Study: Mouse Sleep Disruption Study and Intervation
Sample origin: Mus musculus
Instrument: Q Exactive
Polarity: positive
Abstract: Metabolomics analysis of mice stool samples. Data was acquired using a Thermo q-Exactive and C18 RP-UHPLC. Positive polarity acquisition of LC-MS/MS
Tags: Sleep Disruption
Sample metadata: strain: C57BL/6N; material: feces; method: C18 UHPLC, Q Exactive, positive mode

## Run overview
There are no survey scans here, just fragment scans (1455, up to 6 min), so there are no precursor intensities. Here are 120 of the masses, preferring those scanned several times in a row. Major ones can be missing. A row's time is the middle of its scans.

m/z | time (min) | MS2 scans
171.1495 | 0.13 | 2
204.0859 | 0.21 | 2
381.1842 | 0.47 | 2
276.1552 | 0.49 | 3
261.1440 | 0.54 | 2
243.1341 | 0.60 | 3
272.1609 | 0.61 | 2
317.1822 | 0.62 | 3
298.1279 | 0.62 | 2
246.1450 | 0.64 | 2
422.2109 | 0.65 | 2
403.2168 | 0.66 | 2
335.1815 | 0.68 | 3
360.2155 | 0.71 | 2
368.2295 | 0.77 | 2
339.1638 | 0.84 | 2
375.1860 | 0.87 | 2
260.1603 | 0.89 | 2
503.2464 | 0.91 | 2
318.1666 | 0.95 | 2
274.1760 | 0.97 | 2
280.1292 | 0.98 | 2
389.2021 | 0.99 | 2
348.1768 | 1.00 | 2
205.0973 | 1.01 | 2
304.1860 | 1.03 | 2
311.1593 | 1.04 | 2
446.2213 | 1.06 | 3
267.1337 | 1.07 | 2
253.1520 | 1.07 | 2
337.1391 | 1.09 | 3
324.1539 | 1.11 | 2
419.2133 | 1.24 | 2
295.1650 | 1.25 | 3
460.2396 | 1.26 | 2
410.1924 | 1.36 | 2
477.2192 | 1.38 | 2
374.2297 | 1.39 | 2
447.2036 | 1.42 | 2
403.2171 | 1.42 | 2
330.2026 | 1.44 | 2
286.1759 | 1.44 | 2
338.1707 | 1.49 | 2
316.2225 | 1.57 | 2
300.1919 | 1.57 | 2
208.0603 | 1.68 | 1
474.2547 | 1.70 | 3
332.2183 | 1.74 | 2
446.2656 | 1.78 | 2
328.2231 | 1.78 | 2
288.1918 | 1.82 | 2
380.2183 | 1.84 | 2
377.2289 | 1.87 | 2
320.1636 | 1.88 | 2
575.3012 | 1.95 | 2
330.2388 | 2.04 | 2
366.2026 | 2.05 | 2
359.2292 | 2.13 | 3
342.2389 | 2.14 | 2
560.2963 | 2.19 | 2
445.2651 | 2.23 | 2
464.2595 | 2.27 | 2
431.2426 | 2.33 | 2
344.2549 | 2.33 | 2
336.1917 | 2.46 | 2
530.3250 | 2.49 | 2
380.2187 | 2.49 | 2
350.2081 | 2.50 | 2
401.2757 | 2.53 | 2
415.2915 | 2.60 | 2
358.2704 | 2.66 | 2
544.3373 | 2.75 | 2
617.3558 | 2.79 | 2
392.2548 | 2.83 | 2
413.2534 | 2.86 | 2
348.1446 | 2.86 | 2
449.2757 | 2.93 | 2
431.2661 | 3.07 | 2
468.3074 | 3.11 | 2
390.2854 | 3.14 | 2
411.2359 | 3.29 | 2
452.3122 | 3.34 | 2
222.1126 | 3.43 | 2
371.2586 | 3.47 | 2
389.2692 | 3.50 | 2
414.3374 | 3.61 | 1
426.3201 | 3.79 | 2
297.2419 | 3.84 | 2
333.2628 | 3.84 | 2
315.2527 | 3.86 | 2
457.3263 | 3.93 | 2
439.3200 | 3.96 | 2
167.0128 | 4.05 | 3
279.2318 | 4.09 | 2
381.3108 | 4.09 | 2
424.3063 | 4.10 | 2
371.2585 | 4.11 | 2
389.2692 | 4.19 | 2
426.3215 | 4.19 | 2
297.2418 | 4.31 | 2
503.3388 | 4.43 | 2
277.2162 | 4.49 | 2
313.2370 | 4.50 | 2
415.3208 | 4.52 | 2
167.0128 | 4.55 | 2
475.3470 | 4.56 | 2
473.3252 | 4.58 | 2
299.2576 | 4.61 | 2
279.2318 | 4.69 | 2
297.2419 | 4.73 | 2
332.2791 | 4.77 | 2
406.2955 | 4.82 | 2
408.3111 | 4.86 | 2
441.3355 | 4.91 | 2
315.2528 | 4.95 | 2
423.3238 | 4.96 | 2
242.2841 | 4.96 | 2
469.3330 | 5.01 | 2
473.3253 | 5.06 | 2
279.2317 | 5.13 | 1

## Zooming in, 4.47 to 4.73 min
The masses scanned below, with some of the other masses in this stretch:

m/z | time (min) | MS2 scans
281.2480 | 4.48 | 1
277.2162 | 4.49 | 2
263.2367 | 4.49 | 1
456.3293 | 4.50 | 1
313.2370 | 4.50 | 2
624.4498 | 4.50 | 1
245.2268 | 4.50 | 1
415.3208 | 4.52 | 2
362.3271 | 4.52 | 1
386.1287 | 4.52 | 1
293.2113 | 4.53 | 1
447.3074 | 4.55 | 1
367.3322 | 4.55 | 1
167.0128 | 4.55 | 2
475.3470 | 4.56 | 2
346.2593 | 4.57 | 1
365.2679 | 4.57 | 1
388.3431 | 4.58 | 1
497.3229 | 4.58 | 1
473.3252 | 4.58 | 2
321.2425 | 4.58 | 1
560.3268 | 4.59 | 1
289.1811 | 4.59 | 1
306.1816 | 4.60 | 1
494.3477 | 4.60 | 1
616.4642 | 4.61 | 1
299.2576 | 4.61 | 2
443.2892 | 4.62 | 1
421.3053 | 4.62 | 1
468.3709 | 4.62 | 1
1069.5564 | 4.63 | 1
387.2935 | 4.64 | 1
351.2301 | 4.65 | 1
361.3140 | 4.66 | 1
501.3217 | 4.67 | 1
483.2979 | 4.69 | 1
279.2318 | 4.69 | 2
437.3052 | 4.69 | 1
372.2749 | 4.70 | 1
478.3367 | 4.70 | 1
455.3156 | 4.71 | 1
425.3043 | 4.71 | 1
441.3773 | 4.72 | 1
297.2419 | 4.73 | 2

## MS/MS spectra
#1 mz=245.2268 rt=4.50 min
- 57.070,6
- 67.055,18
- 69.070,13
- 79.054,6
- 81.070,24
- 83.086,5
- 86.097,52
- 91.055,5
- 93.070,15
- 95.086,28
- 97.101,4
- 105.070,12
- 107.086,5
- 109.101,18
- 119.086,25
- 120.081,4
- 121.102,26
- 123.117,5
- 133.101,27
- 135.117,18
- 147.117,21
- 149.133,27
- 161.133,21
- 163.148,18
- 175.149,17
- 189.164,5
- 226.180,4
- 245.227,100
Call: By mass alone: 163.148 C12H19+, 161.133 C12H17+, 149.133 C11H17+, 147.117 C11H15+, 135.117 C10H15+, 133.101 C10H13+, 123.117 C9H15+, 121.102 C9H13+, 119.086 C9H11+, 109.101 C8H13+, 107.086 C8H11+, 105.070 C8H9+, 97.101 C7H13+, 95.086 C7H11+, 93.070 C7H9+, 91.055 C7H7+, 83.086 C6H11+, 81.070 C6H9+, 79.054 C6H7+, 69.070 C5H9+, 67.055 C5H7+, 57.070 C4H9+. No formula scored well. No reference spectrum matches.

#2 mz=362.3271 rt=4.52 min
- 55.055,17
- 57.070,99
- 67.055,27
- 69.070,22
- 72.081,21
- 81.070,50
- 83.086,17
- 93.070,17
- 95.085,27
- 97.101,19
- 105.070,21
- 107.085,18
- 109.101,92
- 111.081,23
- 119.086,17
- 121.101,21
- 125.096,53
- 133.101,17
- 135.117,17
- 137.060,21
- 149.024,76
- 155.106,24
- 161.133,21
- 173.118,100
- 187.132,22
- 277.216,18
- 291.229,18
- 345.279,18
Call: Ion formula probably C20H44NO4+. A better scan would help confirm this.
Assigned peaks:
- 55.055 C4H7+
- 57.070 C4H9+
- 67.055 C5H7+
- 69.070 C5H9+
- 81.070 C6H9+
- 83.086 C6H11+
- 93.070 C7H9+
- 95.085 C7H11+
- 97.101 C7H13+
- 105.070 C8H9+
- 107.085 C8H11+
- 109.101 C8H13+
- 111.081 C7H11O+
- 119.086 C9H11+
- 121.101 C9H13+
- 125.096 C8H13O+
- 133.101 C10H13+
- 135.117 C10H15+
- 155.106 C9H15O2+
- 161.133 C12H17+
- 173.118 C9H17O3+

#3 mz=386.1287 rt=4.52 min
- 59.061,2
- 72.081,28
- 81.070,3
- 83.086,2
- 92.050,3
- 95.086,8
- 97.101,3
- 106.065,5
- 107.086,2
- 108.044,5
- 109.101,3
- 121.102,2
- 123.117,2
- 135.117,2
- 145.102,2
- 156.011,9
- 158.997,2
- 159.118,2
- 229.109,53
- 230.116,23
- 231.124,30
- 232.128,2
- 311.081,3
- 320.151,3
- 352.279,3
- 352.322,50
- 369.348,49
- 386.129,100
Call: Ion formula probably C18H20N5O3S+.
Assigned peaks:
- 59.061 C2H7N2+
- 72.081 C4H10N+
- 81.070 C6H9+
- 83.086 C6H11+
- 92.050 C6H6N+
- 95.086 C7H11+
- 97.101 C7H13+
- 106.065 C7H8N+
- 108.044 C6H6NO+
- 109.101 C8H13+
- 121.102 C9H13+
- 123.117 C9H15+
- 135.117 C10H15+
- 145.102 C11H13+
- 156.011 C6H6NO2S+
- 159.118 C12H15+
- 229.109 C12H13N4O+
- 230.116 C12H14N4O+•
- 231.124 C12H15N4O+
- 320.151 C18H18N5O+
- 386.129 C18H20N5O3S+ precursor

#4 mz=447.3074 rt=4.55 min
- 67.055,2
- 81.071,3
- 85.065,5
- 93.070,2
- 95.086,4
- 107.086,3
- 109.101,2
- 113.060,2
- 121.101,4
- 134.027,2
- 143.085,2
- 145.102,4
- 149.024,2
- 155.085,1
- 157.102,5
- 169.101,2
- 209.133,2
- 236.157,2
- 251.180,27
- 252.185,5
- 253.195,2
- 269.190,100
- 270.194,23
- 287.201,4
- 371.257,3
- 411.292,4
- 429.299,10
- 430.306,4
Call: The ion is C25H44NaO5+. This ion alone may not settle the call.

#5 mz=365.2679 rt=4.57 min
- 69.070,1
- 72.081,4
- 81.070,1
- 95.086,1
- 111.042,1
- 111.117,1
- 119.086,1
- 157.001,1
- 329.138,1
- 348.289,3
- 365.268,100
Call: Ion formula probably C22H37O4+. A better scan would help confirm this.

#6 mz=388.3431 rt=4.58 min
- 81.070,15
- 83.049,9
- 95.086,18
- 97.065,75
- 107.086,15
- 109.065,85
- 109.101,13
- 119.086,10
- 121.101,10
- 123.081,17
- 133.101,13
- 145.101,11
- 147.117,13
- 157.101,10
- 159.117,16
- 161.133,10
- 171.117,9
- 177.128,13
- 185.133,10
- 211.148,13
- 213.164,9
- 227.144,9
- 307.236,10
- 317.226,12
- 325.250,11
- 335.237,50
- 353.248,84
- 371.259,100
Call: Ion formula probably C22H46NO4+. A better scan would help confirm this.
Assigned peaks:
- 81.070 C6H9+
- 83.049 C5H7O+
- 95.086 C7H11+
- 97.065 C6H9O+
- 107.086 C8H11+
- 109.065 C7H9O+
- 109.101 C8H13+
- 119.086 C9H11+
- 121.101 C9H13+
- 123.081 C8H11O+
- 133.101 C10H13+
- 145.101 C11H13+
- 147.117 C11H15+
- 157.101 C12H13+
- 159.117 C12H15+
- 161.133 C12H17+
- 171.117 C13H15+
- 177.128 C12H17O+
- 185.133 C14H17+
- 213.164 C16H21+

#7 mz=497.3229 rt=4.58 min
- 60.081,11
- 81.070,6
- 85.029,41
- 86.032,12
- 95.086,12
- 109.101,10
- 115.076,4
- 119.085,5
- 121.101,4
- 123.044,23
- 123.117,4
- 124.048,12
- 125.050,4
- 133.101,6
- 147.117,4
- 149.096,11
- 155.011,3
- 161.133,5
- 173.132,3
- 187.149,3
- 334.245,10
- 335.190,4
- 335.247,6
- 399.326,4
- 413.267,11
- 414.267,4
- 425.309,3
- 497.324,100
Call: Likely formula C29H46O5 ([M+Na]+, ion C29H46NaO5+). A better scan would help confirm this.
Assigned peaks:
- 81.070 C6H9+
- 85.029 C4H5O2+
- 95.086 C7H11+
- 109.101 C8H13+
- 115.076 C6H11O2+
- 119.085 C9H11+
- 121.101 C9H13+
- 123.044 C7H7O2+
- 123.117 C9H15+
- 133.101 C10H13+
- 147.117 C11H15+
- 149.096 C10H13O+
- 161.133 C12H17+
- 173.132 C13H17+
- 187.149 C14H19+
- 497.324 C29H46NaO5+ precursor

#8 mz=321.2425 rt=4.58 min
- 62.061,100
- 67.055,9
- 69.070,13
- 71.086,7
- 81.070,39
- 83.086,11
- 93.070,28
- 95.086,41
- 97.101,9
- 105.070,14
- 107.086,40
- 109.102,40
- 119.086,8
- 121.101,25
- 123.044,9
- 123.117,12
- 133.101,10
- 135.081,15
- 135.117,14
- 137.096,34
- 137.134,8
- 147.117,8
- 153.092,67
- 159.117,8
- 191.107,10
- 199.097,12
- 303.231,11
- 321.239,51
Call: Mass differences fit H2O to 303.231. By mass alone: 159.117 C12H15+, 147.117 C11H15+, 137.134 C10H17+, 135.117 C10H15+, 135.081 C9H11O+, 133.101 C10H13+, 123.117 C9H15+, 121.101 C9H13+, 119.086 C9H11+, 109.102 C8H13+, 107.086 C8H11+, 105.070 C8H9+, 97.101 C7H13+, 95.086 C7H11+, 93.070 C7H9+, 83.086 C6H11+, 81.070 C6H9+, 71.086 C5H11+, 69.070 C5H9+, 67.055 C5H7+, 62.061 C2H8NO+. No formula scored well. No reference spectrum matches.

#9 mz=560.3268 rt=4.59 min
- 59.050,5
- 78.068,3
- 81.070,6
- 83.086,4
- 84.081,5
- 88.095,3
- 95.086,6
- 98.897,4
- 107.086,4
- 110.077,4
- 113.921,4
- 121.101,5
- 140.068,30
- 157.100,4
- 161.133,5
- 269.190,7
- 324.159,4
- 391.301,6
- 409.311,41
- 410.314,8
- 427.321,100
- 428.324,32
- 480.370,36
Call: Ion formula probably C28H50NO8S+.

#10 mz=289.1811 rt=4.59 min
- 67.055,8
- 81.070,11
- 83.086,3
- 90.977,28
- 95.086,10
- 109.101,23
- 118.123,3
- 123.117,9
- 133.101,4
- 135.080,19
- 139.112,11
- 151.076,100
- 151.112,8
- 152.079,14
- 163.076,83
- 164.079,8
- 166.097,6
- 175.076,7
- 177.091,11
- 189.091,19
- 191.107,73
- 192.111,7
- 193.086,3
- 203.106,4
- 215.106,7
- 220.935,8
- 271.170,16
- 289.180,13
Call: Likely formula C18H24O3 ([M+H]+, ion C18H25O3+).
Assigned peaks:
- 67.055 C5H7+
- 81.070 C6H9+
- 95.086 C7H11+
- 109.101 C8H13+
- 123.117 C9H15+
- 135.080 C9H11O+
- 139.112 C9H15O+
- 151.076 C9H11O2+
- 151.112 C10H15O+
- 163.076 C10H11O2+
- 175.076 C11H11O2+
- 177.091 C11H13O2+
- 189.091 C12H13O2+
- 191.107 C12H15O2+
- 215.106 C14H15O2+
- 271.170 C18H23O2+
- 289.180 C18H25O3+ precursor

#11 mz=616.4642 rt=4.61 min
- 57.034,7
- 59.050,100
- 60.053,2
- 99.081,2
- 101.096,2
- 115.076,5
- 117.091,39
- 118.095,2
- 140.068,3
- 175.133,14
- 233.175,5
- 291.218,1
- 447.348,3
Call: Likely PPG (10), CC(O)COC(C)COC(C)COC(C)COC(C)COC(C)COC(C)COC(C)COC(C)COC(C)CO (C30H62O11, [M+NH4]+). Class: Organooxygen compounds.
Assigned peaks:
- 57.034 C3H5O+
- 59.050 C3H7O+
- 115.076 C6H11O2+
- 117.091 C6H13O2+
- 175.133 C9H19O3+
- 233.175 C12H25O4+
Chance of each structure for C30H62O11 [M+NH4]+:
- PPG (10), CC(O)COC(C)COC(C)COC(C)COC(C)COC(C)COC(C)COC(C)COC(C)COC(C)CO, p=0.81
- CC(O)COC(C)COC(C)COC(C)COC(C)COCC(C)OCC(C)OCC(C)OCC(C)OCC(C)O, p=0.06
- none of these, p=0.13

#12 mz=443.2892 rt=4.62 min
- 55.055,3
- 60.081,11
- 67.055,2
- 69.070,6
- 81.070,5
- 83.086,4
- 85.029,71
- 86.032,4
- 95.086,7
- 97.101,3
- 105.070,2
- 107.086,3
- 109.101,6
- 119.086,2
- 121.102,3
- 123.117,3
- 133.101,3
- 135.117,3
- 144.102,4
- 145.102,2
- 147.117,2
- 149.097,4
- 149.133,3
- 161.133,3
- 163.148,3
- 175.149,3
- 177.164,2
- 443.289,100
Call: Likely formula C24H40N2O4 ([M+Na]+, ion C24H40N2NaO4+). This ion alone may not settle the call.
Assigned peaks:
- 55.055 C4H7+
- 60.081 C3H10N+
- 69.070 C5H9+
- 81.070 C6H9+
- 83.086 C6H11+
- 85.029 C4H5O2+
- 95.086 C7H11+
- 97.101 C7H13+
- 107.086 C8H11+
- 109.101 C8H13+
- 121.102 C9H13+
- 133.101 C10H13+
- 144.102 C7H14NO2+
- 149.097 C10H13O+
- 149.133 C11H17+
- 443.289 C24H40N2NaO4+ precursor

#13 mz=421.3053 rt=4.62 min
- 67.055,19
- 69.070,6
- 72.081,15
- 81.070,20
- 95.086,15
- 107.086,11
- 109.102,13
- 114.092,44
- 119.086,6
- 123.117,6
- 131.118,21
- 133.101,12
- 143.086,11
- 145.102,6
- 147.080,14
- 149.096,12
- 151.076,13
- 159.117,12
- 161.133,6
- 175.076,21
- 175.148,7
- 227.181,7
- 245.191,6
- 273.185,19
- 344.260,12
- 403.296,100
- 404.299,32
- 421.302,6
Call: Comes out with scan 12, and the two masses fit one molecule, C24H40N2O4, as [M+Na]+ there and [M+H]+ here. So this ion is probably C24H41N2O4+.
Assigned peaks:
- 67.055 C5H7+
- 69.070 C5H9+
- 72.081 C4H10N+
- 81.070 C6H9+
- 95.086 C7H11+
- 107.086 C8H11+
- 109.102 C8H13+
- 114.092 C6H12NO+
- 119.086 C9H11+
- 123.117 C9H15+
- 131.118 C6H15N2O+
- 133.101 C10H13+
- 143.086 C11H11+
- 145.102 C11H13+
- 147.080 C10H11O+
- 149.096 C10H13O+
- 151.076 C9H11O2+
- 159.117 C12H15+
- 161.133 C12H17+
- 175.076 C11H11O2+
- 175.148 C13H19+
- 227.181 C17H23+
- 245.191 C17H25O+
- 273.185 C18H25O2+
- 344.260 C22H34NO2+
- 403.296 C24H39N2O3+
- 421.302 C24H41N2O4+ precursor

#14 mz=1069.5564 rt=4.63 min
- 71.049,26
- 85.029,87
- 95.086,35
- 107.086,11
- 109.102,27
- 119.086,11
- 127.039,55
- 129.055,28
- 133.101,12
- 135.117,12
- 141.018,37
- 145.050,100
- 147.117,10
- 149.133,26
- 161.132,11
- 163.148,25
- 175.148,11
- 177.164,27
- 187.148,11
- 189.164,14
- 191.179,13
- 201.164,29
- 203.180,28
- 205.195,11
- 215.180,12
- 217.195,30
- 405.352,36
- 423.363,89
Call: [M+H]+ of C54H84O21; probably Soyasaponin bg, CC1=C(O)C(=O)CC(OC2CC(C)(C)CC3C4=CCC5C6(C)CCC(OC7OC(C(=O)O)C(O)C(O)C7OC7OC(CO)C(O)C(O)C7OC7OC(C)C(O)C(O)C7O)C(C)(CO)C6CCC5(C)C4(C)CCC23C)O1 or a near isomer.
Assigned peaks:
- 71.049 C4H7O+
- 85.029 C4H5O2+
- 95.086 C7H11+
- 107.086 C8H11+
- 109.102 C8H13+
- 119.086 C9H11+
- 127.039 C6H7O3+
- 129.055 C6H9O3+
- 133.101 C10H13+
- 135.117 C10H15+
- 141.018 C6H5O4+
- 145.050 C6H9O4+
- 147.117 C11H15+
- 149.133 C11H17+
- 161.132 C12H17+
- 163.148 C12H19+
- 175.148 C13H19+
- 177.164 C13H21+
- 187.148 C14H19+
- 189.164 C14H21+
- 191.179 C14H23+
- 201.164 C15H21+
- 203.180 C15H23+
- 205.195 C15H25+
- 215.180 C16H23+
- 217.195 C16H25+
- 405.352 C30H45+
- 423.363 C30H47O+
Chance of each structure:
- Soyasaponin bg, CC1=C(O)C(=O)CC(OC2CC(C)(C)CC3C4=CCC5C6(C)CCC(OC7OC(C(=O)O)C(O)C(O)C7OC7OC(CO)C(O)C(O)C7OC7OC(C)C(O)C(O)C7O)C(C)(CO)C6CCC5(C)C4(C)CCC23C)O1 as [M+H]+, p=0.21
- Primulic acid, CC1OC(OC2C(OC3CCC4(C)C(CCC5(C)C4CC=C4C6CC(C)(C)CCC6(CO)C(O)CC45C)C3(C)C)OC(C(=O)O)C(OC3OC(COC4OC(CO)C(O)C(O)C4O)C(O)C(O)C3O)C2O)C(O)C(O)C1O as [M+H-2H2O]+, p=0.03
- none of these, p=0.76

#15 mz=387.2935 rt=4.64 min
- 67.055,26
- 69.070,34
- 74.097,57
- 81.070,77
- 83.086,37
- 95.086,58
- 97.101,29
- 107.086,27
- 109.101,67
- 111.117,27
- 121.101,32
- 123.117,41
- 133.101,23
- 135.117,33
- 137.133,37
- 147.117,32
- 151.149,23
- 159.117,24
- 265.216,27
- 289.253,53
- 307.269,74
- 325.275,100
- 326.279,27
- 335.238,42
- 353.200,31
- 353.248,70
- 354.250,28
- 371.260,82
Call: By mass alone: 159.117 C12H15+, 151.149 C11H19+, 147.117 C11H15+, 137.133 C10H17+, 135.117 C10H15+, 133.101 C10H13+, 123.117 C9H15+, 121.101 C9H13+, 111.117 C8H15+, 109.101 C8H13+, 107.086 C8H11+, 97.101 C7H13+, 95.086 C7H11+, 83.086 C6H11+, 81.070 C6H9+, 74.097 C4H12N+, 69.070 C5H9+, 67.055 C5H7+. No formula scored well. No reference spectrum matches.

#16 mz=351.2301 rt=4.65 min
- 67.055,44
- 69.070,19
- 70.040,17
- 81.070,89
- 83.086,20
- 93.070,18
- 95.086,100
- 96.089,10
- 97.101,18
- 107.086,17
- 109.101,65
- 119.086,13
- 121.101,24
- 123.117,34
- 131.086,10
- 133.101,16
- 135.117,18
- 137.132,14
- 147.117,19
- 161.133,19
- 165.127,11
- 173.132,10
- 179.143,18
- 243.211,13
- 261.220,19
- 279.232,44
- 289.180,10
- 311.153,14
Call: Ion formula probably C24H31O2+. May be an in-source fragment.
Assigned peaks:
- 67.055 C5H7+
- 69.070 C5H9+
- 81.070 C6H9+
- 83.086 C6H11+
- 93.070 C7H9+
- 95.086 C7H11+
- 97.101 C7H13+
- 107.086 C8H11+
- 109.101 C8H13+
- 119.086 C9H11+
- 121.101 C9H13+
- 123.117 C9H15+
- 131.086 C10H11+
- 133.101 C10H13+
- 135.117 C10H15+
- 137.132 C10H17+
- 147.117 C11H15+
- 161.133 C12H17+
- 165.127 C11H17O+
- 173.132 C13H17+
- 179.143 C12H19O+
- 243.211 C18H27+

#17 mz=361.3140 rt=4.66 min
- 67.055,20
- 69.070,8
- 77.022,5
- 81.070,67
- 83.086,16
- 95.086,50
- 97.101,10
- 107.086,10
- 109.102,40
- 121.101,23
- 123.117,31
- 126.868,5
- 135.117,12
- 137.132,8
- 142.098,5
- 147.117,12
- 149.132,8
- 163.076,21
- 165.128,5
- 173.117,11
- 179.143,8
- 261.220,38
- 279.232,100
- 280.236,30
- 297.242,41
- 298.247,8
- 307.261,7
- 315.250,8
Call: Ion formula probably C20H42NO4+. The selected precursor is its M+1 isotope peak.

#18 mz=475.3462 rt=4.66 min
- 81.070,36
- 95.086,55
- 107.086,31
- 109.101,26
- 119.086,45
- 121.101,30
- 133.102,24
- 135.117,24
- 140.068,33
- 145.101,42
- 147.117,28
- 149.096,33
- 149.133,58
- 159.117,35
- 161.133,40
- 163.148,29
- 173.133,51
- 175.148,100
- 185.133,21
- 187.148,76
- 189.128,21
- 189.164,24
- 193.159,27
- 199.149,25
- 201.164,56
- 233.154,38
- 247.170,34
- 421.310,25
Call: By mass alone: 173.133 C13H17+, 163.148 C12H19+, 161.133 C12H17+, 159.117 C12H15+, 149.133 C11H17+, 149.096 C10H13O+, 147.117 C11H15+, 145.101 C11H13+, 135.117 C10H15+, 133.102 C10H13+, 121.101 C9H13+, 119.086 C9H11+, 109.101 C8H13+, 107.086 C8H11+, 95.086 C7H11+, 81.070 C6H9+. No formula scored well. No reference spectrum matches.

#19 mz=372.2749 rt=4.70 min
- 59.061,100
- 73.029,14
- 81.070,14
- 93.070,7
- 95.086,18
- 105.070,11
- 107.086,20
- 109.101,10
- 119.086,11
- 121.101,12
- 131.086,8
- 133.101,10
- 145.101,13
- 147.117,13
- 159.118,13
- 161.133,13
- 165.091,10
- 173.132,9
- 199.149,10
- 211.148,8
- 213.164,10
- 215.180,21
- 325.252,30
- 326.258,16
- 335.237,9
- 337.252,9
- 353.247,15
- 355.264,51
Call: Ion formula probably C20H38NO5+. This ion alone may not settle the call. Much of the strong signal is not assigned to this ion.

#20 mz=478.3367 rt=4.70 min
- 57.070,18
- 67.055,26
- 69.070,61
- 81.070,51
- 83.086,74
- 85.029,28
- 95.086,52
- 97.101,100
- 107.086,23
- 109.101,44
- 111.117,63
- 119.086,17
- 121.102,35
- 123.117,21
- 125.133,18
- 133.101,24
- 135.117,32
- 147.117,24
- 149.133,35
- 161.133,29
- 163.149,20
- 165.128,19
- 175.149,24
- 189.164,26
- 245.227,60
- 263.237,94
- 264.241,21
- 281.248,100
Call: Ranked ion formulas (unconfirmed): C24H48NO8+, score 0.64; C28H48NO3S+, score 0.14. The first would be C24H44O8 as [M+NH4]+. If C24H48NO8+: fragments: 281.248 C18H33O2+, 245.227 C18H29+, 189.164 C14H21+, 175.149 C13H19+, 165.128 C11H17O+, 163.149 C12H19+, 161.133 C12H17+, 149.133 C11H17+, 147.117 C11H15+, 135.117 C10H15+, 133.101 C10H13+, 125.133 C9H17+, 123.117 C9H15+, 121.102 C9H13+, 119.086 C9H11+, 111.117 C8H15+, 109.101 C8H13+, 107.086 C8H11+, 97.101 C7H13+, 95.086 C7H11+, 85.029 C4H5O2+, 83.086 C6H11+, 81.070 C6H9+, 69.070 C5H9+, 67.055 C5H7+, 57.070 C4H9+. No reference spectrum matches. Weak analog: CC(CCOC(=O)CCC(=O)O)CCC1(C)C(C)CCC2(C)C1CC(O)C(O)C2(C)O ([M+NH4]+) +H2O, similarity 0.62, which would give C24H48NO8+.

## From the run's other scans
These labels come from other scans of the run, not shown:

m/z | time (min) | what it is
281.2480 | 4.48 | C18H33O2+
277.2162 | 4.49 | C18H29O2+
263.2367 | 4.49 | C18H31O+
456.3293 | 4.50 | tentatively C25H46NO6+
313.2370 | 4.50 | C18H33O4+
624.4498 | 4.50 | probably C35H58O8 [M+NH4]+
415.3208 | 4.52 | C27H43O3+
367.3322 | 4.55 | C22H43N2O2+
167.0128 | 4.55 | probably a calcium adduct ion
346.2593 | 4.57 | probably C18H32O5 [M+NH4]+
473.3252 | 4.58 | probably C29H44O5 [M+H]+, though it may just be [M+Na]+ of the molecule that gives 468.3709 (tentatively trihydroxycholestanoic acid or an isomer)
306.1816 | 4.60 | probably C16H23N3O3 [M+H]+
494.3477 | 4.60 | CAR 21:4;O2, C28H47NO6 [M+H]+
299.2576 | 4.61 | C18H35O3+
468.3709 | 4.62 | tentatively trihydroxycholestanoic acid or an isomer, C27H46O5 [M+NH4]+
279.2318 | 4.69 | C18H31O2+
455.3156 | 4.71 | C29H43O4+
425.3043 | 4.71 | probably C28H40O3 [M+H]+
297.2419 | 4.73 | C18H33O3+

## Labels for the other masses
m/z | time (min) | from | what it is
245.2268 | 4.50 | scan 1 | unknown
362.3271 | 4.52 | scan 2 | tentatively C20H44NO4+
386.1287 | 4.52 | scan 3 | tentatively C18H20N5O3S+
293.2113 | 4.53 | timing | probably [M+H-2H2O]+ of the molecule that gives 346.2593 (C18H32O5)
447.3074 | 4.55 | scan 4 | probably C25H44NaO5+
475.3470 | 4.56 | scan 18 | unknown
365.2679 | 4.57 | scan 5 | tentatively C22H37O4+
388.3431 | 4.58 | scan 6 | tentatively C22H46NO4+
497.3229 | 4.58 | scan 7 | probably C29H46O5 [M+Na]+
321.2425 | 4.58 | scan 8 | unknown
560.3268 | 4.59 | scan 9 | tentatively C28H50NO8S+
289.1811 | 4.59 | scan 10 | probably C18H24O3 [M+H]+
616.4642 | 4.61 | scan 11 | likely PPG (10), C30H62O11 [M+NH4]+, usually a lab contaminant
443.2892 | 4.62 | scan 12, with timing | probably [M+Na]+ of the molecule that gives 421.3053 (C24H40N2O4)
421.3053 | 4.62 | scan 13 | probably C24H40N2O4 [M+H]+
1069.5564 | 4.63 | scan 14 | likely Soyasaponin bg or an isomer, C54H84O21 [M+H]+
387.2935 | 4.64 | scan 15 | unknown
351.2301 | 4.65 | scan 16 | tentatively C24H31O2+
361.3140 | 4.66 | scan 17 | perhaps an isotope peak of C20H42NO4+
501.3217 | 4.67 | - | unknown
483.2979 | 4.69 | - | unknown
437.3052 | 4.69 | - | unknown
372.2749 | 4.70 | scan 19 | tentatively C20H38NO5+ (the spectrum may be mixed)
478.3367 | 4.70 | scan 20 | unknown
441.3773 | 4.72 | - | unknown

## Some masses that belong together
- At 4.57 min, 2 masses probably come from one molecule, C18H32O5: 346.2593 [M+NH4]+ and 293.2113 [M+H-2H2O]+.
- At 4.62 min, 2 masses probably come from one molecule, C24H40N2O4: 421.3053 [M+H]+ and 443.2892 [M+Na]+.